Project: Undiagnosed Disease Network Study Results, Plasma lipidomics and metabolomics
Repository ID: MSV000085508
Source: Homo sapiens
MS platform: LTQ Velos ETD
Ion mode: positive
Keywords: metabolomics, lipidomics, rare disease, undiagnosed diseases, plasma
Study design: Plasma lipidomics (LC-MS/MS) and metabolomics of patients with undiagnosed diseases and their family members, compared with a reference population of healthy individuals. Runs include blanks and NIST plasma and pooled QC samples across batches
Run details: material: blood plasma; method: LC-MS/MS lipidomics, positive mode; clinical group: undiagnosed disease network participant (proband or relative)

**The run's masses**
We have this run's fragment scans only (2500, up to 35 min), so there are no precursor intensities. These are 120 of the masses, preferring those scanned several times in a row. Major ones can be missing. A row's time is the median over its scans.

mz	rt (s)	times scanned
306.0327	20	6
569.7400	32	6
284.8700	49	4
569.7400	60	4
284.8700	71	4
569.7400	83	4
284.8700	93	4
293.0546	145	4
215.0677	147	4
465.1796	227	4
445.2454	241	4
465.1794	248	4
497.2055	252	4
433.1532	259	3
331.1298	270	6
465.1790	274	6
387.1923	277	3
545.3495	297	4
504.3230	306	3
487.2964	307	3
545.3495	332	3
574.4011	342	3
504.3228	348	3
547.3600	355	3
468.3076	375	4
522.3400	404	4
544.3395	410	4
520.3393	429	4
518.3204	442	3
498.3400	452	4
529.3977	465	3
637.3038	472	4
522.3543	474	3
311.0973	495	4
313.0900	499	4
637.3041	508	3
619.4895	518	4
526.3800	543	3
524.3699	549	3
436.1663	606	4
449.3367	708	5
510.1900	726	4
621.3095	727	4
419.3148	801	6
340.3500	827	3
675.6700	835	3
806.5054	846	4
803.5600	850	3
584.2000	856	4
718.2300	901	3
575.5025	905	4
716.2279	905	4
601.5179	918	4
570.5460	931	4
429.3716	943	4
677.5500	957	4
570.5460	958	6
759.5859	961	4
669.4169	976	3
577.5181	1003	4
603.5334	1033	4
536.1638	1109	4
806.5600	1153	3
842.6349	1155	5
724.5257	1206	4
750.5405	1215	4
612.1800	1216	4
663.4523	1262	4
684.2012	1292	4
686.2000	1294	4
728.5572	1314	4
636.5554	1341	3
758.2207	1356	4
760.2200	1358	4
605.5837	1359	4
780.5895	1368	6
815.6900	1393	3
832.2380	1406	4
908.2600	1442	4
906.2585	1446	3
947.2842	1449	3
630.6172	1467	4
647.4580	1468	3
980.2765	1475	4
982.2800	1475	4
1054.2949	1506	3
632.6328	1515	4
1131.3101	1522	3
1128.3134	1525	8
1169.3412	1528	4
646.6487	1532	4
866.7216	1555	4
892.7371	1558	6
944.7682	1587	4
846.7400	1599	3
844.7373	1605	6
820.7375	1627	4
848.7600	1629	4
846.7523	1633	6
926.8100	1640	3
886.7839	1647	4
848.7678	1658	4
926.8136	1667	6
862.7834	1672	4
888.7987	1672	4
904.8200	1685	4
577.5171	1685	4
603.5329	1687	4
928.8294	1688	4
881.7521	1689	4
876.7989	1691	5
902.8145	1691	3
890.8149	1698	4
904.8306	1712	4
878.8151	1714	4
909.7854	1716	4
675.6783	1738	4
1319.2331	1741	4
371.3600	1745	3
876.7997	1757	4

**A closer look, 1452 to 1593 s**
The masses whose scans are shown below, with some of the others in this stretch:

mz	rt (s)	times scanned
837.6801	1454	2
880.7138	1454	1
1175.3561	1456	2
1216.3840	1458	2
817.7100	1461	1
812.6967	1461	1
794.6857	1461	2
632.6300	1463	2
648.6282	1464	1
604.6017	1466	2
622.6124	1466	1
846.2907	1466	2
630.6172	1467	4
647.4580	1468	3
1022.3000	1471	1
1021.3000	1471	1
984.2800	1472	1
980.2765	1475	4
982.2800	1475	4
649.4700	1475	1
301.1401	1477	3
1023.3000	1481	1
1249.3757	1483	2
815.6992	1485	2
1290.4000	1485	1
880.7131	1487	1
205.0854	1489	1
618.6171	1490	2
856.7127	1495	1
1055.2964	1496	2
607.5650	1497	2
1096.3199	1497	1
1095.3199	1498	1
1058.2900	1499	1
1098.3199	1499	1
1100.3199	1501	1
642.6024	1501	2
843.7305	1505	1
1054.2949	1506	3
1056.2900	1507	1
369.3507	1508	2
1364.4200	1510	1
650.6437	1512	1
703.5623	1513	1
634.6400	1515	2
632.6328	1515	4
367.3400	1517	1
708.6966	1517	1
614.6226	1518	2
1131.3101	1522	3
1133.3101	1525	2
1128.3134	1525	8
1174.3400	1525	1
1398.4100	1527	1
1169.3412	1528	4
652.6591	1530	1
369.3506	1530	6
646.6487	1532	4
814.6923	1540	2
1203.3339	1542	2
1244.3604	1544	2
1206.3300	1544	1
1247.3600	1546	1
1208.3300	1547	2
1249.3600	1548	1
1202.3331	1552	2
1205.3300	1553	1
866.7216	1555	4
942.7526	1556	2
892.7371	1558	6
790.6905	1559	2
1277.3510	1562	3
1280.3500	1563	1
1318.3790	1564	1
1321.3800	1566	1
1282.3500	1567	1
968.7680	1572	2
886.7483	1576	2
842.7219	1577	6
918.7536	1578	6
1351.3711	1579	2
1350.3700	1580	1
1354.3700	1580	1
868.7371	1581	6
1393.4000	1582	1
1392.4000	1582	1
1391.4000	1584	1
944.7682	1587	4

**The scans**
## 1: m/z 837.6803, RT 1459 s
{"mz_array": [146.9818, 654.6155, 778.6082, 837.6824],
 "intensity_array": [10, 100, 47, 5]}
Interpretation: Likely the lipid SM 42:1;O2 (C47H95N2O6P, [M+Na]+).
Annotated peaks:
146.9818 C2H5NaO4P+
778.6082 C44H86NNaO6P+ (loss of C3H9N)
837.6824 precursor

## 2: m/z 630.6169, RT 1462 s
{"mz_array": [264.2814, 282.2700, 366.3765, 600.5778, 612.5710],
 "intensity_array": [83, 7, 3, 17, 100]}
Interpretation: Composition C42H80NO2+; not identified further. This scan alone may not settle the call. Much of the strong signal is not assigned to this ion.

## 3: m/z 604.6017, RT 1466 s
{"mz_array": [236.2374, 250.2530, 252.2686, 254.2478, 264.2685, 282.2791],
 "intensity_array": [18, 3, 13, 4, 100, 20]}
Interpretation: Level 3: Cer 18:1;O2/22:0 | C40H79NO3 | [M+H-H2O]+.
Annotated peaks:
236.2374 C16H30N+
252.2686 C17H34N+
264.2685 C18H34N+
282.2791 C18H36NO+

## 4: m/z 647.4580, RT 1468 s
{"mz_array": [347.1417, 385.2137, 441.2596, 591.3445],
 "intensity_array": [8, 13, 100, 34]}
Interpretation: Composition C42H64O3P+; not identified further. This scan alone may not settle the call.

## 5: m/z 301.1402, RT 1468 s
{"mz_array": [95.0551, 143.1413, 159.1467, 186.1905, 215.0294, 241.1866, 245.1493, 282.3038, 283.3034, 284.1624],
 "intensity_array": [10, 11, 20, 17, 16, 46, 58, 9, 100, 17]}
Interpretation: Composition C16H22NaO4+; not identified further. Another ion of the same compound would help confirm this.

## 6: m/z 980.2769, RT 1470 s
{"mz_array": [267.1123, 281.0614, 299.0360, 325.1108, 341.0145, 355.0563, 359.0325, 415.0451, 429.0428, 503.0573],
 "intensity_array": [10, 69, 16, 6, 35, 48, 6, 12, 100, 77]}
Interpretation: Likely siloxane background ion. This scan alone may not settle the call.

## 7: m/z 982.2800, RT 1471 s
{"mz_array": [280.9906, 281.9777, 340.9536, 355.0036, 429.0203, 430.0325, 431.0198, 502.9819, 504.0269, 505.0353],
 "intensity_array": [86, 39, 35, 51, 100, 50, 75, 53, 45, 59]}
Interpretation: Ion formula probably C43H52NO25+. This scan alone may not settle the call.

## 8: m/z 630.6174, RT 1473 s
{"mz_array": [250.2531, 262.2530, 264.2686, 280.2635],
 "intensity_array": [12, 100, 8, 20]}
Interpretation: Composition C42H80NO2+; not identified further. Likely class: Fatty Acyls.
Annotated peaks:
250.2531 C17H32N+
262.2530 C18H32N+
264.2686 C18H34N+
280.2635 C18H34NO+

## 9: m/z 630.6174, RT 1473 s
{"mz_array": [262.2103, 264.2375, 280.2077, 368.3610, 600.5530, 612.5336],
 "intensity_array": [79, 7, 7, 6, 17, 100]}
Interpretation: Ion formula probably C42H80NO2+. This scan alone may not settle the call. Much of the strong signal is not assigned to this ion.

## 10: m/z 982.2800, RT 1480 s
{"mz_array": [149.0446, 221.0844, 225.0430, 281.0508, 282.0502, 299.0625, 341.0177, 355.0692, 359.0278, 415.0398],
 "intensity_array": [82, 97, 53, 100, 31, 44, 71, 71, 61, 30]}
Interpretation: By mass alone: 149.0446 C5H9O5+. No formula scored well. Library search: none.

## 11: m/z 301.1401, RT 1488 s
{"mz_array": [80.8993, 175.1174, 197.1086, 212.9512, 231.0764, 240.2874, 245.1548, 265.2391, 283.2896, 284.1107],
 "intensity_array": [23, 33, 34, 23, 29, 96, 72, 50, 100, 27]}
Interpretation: Composition C16H22NaO4+; not identified further. Another ion of the same compound would help confirm this.

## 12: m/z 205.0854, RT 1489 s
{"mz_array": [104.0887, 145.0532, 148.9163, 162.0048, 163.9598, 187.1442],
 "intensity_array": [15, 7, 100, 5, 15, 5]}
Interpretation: Composition C12H13O3+; not identified further. This scan alone may not settle the call. Much of the strong signal is not assigned to this ion.

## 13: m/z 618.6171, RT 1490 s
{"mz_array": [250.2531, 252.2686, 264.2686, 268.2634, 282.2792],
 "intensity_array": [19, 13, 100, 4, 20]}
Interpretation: Lipid: Cer 18:1;O2/23:0 (C41H81NO3, [M+H-H2O]+).
Annotated peaks:
250.2531 C17H32N+
252.2686 C17H34N+
264.2686 C18H34N+
282.2792 C18H36NO+

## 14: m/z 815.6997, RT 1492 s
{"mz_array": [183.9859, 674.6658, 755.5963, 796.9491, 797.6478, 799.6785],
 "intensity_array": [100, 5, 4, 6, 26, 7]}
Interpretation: Composition C47H96N2O6P+; not identified further. This scan alone may not settle the call.

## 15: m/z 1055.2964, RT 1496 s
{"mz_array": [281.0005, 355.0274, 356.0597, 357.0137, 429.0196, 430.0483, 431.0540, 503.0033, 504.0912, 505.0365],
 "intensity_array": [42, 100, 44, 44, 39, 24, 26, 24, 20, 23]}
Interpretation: Likely siloxane background ion. This scan alone may not settle the call.

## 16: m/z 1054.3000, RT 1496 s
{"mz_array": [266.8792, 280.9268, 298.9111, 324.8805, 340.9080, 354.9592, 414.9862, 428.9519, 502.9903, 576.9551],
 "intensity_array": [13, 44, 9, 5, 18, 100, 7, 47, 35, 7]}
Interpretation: Likely siloxane background ion. This scan alone may not settle the call.

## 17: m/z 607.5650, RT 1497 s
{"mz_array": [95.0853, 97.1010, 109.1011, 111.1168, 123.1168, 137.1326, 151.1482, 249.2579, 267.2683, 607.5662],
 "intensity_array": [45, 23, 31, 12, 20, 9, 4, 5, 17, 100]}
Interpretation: Composition C39H75O4+; not identified further. Likely class: Glycerolipids.
Annotated peaks:
95.0853 C7H11+
97.1010 C7H13+
109.1011 C8H13+
111.1168 C8H15+
123.1168 C9H15+
137.1326 C10H17+
151.1482 C11H19+
249.2579 C18H33+
267.2683 C18H35O+
607.5662 precursor

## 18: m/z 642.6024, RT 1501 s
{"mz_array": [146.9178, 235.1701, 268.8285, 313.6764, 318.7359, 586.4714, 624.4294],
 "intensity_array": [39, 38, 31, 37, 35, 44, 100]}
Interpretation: Ion C39H80NO5+, likely [M+NH4]+ of C39H76O5; structure open.

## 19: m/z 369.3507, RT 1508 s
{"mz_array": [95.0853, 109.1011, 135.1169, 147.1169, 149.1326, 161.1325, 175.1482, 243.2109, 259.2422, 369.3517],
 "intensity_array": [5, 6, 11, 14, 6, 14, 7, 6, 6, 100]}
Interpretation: Composition C27H45+; not identified further. Likely class: Steroids and steroid derivatives.
Annotated peaks:
95.0853 C7H11+
109.1011 C8H13+
135.1169 C10H15+
147.1169 C11H15+
149.1326 C11H17+
161.1325 C12H17+
175.1482 C13H19+
243.2109 C18H27+
259.2422 C19H31+
369.3517 precursor

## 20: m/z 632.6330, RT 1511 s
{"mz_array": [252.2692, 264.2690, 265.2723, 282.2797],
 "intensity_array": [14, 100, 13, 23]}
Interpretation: Composition C42H82NO2+; not identified further. Likely class: Sphingolipids.
Annotated peaks:
252.2692 C17H34N+
264.2690 C18H34N+
282.2797 C18H36NO+

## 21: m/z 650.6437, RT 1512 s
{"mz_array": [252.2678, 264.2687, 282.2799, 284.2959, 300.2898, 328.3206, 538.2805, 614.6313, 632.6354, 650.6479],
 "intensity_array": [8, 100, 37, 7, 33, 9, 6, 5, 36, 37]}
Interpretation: Fragments are those of a ceramide. Mass fits Cer 18:1;O2/24:0, C42H83NO3, as [M+H]+.
Annotated peaks:
252.2678 C17H34N+
264.2687 C18H34N+
282.2799 C18H36NO+
300.2898 C18H38NO2+
328.3206 C20H42NO2+
632.6354 C42H82NO2+ (loss of H2O)
650.6479 precursor

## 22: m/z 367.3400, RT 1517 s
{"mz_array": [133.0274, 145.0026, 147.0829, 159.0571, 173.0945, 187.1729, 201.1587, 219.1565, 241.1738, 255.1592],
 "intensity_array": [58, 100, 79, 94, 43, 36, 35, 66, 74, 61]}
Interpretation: No formula scored well. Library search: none.

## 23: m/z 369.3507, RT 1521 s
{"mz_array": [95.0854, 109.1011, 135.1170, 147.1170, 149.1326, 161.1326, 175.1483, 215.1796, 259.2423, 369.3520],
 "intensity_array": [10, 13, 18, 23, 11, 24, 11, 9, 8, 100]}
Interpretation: Composition C27H45+; not identified further. Likely class: Steroids and steroid derivatives.
Annotated peaks:
95.0854 C7H11+
109.1011 C8H13+
135.1170 C10H15+
147.1170 C11H15+
149.1326 C11H17+
161.1326 C12H17+
175.1483 C13H19+
215.1796 C16H23+
259.2423 C19H31+
369.3520 precursor

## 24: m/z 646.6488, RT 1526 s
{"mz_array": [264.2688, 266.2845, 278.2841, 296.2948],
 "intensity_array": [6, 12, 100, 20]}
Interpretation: Composition C43H84NO2+; not identified further. Likely class: Sphingolipids.
Annotated peaks:
264.2688 C18H34N+
266.2845 C18H36N+
278.2841 C19H36N+
296.2948 C19H38NO+

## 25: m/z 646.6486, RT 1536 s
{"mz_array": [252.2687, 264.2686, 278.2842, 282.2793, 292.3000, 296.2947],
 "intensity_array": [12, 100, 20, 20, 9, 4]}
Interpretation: The fragments point to ceramide: Cer 18:1;O2/25:0, C43H85NO3, [M+H-H2O]+.
Annotated peaks:
252.2687 C17H34N+
264.2686 C18H34N+
278.2842 C19H36N+
282.2793 C18H36NO+
292.3000 C20H38N+
296.2947 C19H38NO+

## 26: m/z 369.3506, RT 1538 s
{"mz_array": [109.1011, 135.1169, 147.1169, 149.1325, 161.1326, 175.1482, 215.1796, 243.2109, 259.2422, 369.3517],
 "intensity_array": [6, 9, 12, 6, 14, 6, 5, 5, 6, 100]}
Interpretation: Composition C27H45+; not identified further. May be an in-source fragment.
Annotated peaks:
109.1011 C8H13+
135.1169 C10H15+
147.1169 C11H15+
149.1325 C11H17+
161.1326 C12H17+
175.1482 C13H19+
215.1796 C16H23+
243.2109 C18H27+
259.2422 C19H31+
369.3517 precursor

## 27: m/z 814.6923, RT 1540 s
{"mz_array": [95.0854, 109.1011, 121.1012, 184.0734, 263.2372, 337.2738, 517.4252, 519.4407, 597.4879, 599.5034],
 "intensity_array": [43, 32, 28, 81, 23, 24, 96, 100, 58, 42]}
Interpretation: Lipid: TG 48:5 (C51H88O6, [M+NH4]+).
Annotated peaks:
95.0854 C7H11+
109.1011 C8H13+
121.1012 C9H13+
263.2372 C18H31O+
337.2738 C21H37O3+
517.4252 C33H57O4+
519.4407 C33H59O4+
597.4879 C39H65O4+
599.5034 C39H67O4+

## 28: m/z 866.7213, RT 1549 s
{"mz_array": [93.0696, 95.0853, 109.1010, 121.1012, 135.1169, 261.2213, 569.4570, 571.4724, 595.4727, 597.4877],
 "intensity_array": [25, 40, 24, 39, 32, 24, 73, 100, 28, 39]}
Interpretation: Lipid: TG 52:7 (C55H92O6, [M+NH4]+). Only the total of carbons and double bonds is known.
Annotated peaks:
93.0696 C7H9+
95.0853 C7H11+
109.1010 C8H13+
121.1012 C9H13+
135.1169 C10H15+
261.2213 C18H29O+
569.4570 C37H61O4+
571.4724 C37H63O4+
595.4727 C39H63O4+
597.4877 C39H65O4+

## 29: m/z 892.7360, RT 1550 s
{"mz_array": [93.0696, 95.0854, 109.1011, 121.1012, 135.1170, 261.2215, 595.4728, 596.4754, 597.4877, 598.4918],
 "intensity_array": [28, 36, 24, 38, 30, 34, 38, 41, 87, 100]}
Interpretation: Level 3: TG 54:8 | C57H94O6 | [M+NH4]+. Sum composition; the individual chains are not resolved.
Annotated peaks:
93.0696 C7H9+
95.0854 C7H11+
109.1011 C8H13+
121.1012 C9H13+
135.1170 C10H15+
261.2215 C18H29O+
595.4728 C39H63O4+
597.4877 C39H65O4+

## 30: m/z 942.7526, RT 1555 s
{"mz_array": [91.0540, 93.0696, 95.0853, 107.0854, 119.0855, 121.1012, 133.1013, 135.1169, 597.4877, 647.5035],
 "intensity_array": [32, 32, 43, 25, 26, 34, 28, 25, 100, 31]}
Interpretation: [M+NH4]+ of TG 58:11, C61H96O6 (rule-based lipid annotation). Sum composition; the individual chains are not resolved.
Annotated peaks:
91.0540 C7H7+
93.0696 C7H9+
95.0853 C7H11+
107.0854 C8H11+
119.0855 C9H11+
121.1012 C9H13+
133.1013 C10H13+
135.1169 C10H15+
597.4877 C39H65O4+
647.5035 C43H67O4+

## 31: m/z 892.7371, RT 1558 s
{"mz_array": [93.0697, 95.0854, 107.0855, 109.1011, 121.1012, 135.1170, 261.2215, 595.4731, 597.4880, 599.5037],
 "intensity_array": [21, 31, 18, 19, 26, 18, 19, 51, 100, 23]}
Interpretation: Lipid: TG 54:8 (C57H94O6, [M+NH4]+).
Annotated peaks:
93.0697 C7H9+
95.0854 C7H11+
107.0855 C8H11+
109.1011 C8H13+
121.1012 C9H13+
135.1170 C10H15+
261.2215 C18H29O+
595.4731 C39H63O4+
597.4880 C39H65O4+
599.5037 C39H67O4+

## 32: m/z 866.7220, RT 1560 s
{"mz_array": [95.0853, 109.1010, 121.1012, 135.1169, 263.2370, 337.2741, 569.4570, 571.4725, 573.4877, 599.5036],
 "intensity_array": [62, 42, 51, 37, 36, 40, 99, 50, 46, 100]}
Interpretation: [M+NH4]+ of TG 52:7, C55H92O6 (rule-based lipid annotation).
Annotated peaks:
95.0853 C7H11+
109.1010 C8H13+
121.1012 C9H13+
135.1169 C10H15+
263.2370 C18H31O+
337.2741 C21H37O3+
569.4570 C37H61O4+
571.4725 C37H63O4+
573.4877 C37H65O4+
599.5036 C39H67O4+

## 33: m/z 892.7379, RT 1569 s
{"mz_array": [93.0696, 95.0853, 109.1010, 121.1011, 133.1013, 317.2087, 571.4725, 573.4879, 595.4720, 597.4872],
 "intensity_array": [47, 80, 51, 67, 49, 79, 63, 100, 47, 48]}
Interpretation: Lipid: TG 54:8 (C57H94O6, [M+NH4]+).
Annotated peaks:
93.0696 C7H9+
95.0853 C7H11+
109.1010 C8H13+
121.1011 C9H13+
133.1013 C10H13+
571.4725 C37H63O4+
573.4879 C37H65O4+
595.4720 C39H63O4+
597.4872 C39H65O4+

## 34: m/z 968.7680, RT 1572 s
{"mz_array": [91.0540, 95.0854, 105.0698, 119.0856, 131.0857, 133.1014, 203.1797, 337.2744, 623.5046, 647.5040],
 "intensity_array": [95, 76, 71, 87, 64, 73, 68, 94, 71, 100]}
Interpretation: triacylglycerol; TG 60:12; C63H98O6; [M+NH4]+. Only the total of carbons and double bonds is known.
Annotated peaks:
91.0540 C7H7+
95.0854 C7H11+
105.0698 C8H9+
119.0856 C9H11+
131.0857 C10H11+
133.1014 C10H13+
203.1797 C15H23+
337.2744 C21H37O3+
623.5046 C41H67O4+
647.5040 C43H67O4+

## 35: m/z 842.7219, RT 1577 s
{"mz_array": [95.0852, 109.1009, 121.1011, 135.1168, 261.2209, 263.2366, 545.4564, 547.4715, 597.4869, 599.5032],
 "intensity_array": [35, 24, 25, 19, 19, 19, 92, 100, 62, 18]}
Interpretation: triacylglycerol; TG 50:5; C53H92O6; [M+NH4]+.
Annotated peaks:
95.0852 C7H11+
109.1009 C8H13+
121.1011 C9H13+
135.1168 C10H15+
261.2209 C18H29O+
263.2366 C18H31O+
545.4564 C35H61O4+
547.4715 C35H63O4+
597.4869 C39H65O4+
599.5032 C39H67O4+

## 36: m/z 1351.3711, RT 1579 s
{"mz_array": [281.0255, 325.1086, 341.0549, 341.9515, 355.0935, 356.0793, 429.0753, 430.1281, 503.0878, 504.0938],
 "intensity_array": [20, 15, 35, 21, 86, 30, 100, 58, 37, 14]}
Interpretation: Likely siloxane background ion. This scan alone may not settle the call.

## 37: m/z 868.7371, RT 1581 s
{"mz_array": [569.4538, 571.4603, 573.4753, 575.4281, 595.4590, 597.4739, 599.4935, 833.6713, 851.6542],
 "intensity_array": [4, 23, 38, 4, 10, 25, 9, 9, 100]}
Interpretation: Composition C55H98NO6+; not identified further. This scan alone may not settle the call. Much of the strong signal is not assigned to this ion.

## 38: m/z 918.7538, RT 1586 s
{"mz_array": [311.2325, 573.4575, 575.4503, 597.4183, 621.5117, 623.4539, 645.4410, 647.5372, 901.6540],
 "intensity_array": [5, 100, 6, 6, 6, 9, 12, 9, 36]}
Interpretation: Ion formula probably C59H100NO6+.

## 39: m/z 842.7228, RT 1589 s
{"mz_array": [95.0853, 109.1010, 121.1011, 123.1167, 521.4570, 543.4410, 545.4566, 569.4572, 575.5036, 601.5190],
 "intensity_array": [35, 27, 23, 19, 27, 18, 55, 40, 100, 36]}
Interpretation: [M+NH4]+ of TG 50:5, C53H92O6 (rule-based lipid annotation).
Annotated peaks:
95.0853 C7H11+
109.1010 C8H13+
121.1011 C9H13+
123.1167 C9H15+
521.4570 C33H61O4+
543.4410 C35H59O4+
545.4566 C35H61O4+
569.4572 C37H61O4+
575.5036 C37H67O4+
601.5190 C39H69O4+

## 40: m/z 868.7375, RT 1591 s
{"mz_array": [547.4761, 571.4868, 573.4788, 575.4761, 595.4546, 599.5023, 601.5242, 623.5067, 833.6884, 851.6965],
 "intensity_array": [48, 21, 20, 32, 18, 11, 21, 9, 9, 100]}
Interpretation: Composition C55H98NO6+; not identified further.

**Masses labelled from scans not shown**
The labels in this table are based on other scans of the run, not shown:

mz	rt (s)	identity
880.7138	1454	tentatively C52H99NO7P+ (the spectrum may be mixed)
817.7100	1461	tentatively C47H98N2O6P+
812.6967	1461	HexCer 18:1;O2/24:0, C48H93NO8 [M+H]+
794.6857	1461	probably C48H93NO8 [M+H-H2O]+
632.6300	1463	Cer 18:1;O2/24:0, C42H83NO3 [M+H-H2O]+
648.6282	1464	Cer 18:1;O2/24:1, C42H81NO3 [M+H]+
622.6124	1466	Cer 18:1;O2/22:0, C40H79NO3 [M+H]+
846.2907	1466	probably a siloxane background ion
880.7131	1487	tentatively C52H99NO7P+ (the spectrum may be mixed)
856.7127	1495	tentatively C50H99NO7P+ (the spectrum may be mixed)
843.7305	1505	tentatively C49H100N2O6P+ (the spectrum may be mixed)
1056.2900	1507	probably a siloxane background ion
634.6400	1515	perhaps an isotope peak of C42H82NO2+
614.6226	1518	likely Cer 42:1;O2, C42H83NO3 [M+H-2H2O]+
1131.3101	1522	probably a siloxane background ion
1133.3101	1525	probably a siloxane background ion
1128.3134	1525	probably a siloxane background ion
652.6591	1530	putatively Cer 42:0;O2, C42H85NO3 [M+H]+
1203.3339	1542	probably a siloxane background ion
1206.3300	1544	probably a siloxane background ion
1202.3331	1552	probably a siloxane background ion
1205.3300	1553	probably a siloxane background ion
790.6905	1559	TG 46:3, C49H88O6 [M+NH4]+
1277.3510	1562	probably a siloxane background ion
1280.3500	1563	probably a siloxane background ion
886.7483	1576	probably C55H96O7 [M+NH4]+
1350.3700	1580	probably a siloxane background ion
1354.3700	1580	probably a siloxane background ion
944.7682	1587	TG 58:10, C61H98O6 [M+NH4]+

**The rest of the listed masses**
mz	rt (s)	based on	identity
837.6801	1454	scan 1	likely SM 42:1;O2, C47H95N2O6P [M+Na]+
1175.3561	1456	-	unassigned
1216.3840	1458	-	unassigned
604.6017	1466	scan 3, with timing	probably [M+H-H2O]+ of the molecule that gives 622.6124 (Cer 18:1;O2/22:0)
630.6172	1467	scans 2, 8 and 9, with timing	probably [M+H-H2O]+ of the molecule that gives 648.6282 (Cer 18:1;O2/24:1)
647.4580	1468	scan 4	probably C42H64O3P+
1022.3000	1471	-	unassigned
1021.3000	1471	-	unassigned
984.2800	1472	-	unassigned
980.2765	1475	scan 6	probably a siloxane background ion
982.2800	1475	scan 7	tentatively C43H52NO25+
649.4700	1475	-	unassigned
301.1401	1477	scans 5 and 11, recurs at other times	probably C16H22NaO4+ (perhaps background, or a peak's tail)
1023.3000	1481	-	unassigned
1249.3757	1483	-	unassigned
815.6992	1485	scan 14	probably C47H96N2O6P+
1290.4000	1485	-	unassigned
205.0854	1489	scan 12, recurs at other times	probably C12H13O3+ (the spectrum may be mixed) (perhaps background, or a peak's tail)
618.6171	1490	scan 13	Cer 18:1;O2/23:0, C41H81NO3 [M+H-H2O]+
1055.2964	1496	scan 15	probably a siloxane background ion
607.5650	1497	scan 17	C39H75O4+
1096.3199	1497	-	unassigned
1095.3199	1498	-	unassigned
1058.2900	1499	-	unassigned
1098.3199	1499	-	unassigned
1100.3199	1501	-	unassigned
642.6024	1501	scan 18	probably C39H76O5 [M+NH4]+
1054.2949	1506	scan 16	probably a siloxane background ion
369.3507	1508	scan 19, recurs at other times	C27H45+ (perhaps background, or a peak's tail)
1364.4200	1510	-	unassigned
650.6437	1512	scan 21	Cer 18:1;O2/24:0, C42H83NO3 [M+H]+
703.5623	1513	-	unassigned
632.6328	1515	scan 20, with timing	probably [M+H-H2O]+ of the molecule that gives 650.6437 (Cer 18:1;O2/24:0)
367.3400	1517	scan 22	unassigned
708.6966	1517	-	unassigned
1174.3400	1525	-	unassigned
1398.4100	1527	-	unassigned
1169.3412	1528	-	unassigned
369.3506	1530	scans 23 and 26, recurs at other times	C27H45+ (perhaps background, or a peak's tail)
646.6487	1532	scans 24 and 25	Cer 18:1;O2/25:0, C43H85NO3 [M+H-H2O]+
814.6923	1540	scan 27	TG 48:5, C51H88O6 [M+NH4]+
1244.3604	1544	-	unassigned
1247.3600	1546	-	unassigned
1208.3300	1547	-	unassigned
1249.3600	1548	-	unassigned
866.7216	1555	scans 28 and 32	TG 52:7, C55H92O6 [M+NH4]+
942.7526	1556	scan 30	TG 58:11, C61H96O6 [M+NH4]+
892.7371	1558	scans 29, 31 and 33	TG 54:8, C57H94O6 [M+NH4]+
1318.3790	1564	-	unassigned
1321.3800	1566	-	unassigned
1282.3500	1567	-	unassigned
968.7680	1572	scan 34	TG 60:12, C63H98O6 [M+NH4]+
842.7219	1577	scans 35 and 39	TG 50:5, C53H92O6 [M+NH4]+
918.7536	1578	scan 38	tentatively C59H100NO6+
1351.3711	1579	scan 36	probably a siloxane background ion
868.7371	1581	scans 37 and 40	probably C55H98NO6+ (the spectrum may be mixed)
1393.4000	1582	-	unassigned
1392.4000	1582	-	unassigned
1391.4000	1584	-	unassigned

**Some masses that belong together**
- At 1464 s, 2 masses probably come from one molecule, Cer 18:1;O2/24:1 (C42H81NO3): 648.6282 [M+H]+ and 630.6172 [M+H-H2O]+.
- At 1466 s, 2 masses probably come from one molecule, Cer 18:1;O2/22:0 (C40H79NO3): 622.6124 [M+H]+ and 604.6017 [M+H-H2O]+.
- At 1512 s, 2 masses probably come from one molecule, Cer 18:1;O2/24:0 (C42H83NO3): 650.6437 [M+H]+ and 632.6328 [M+H-H2O]+.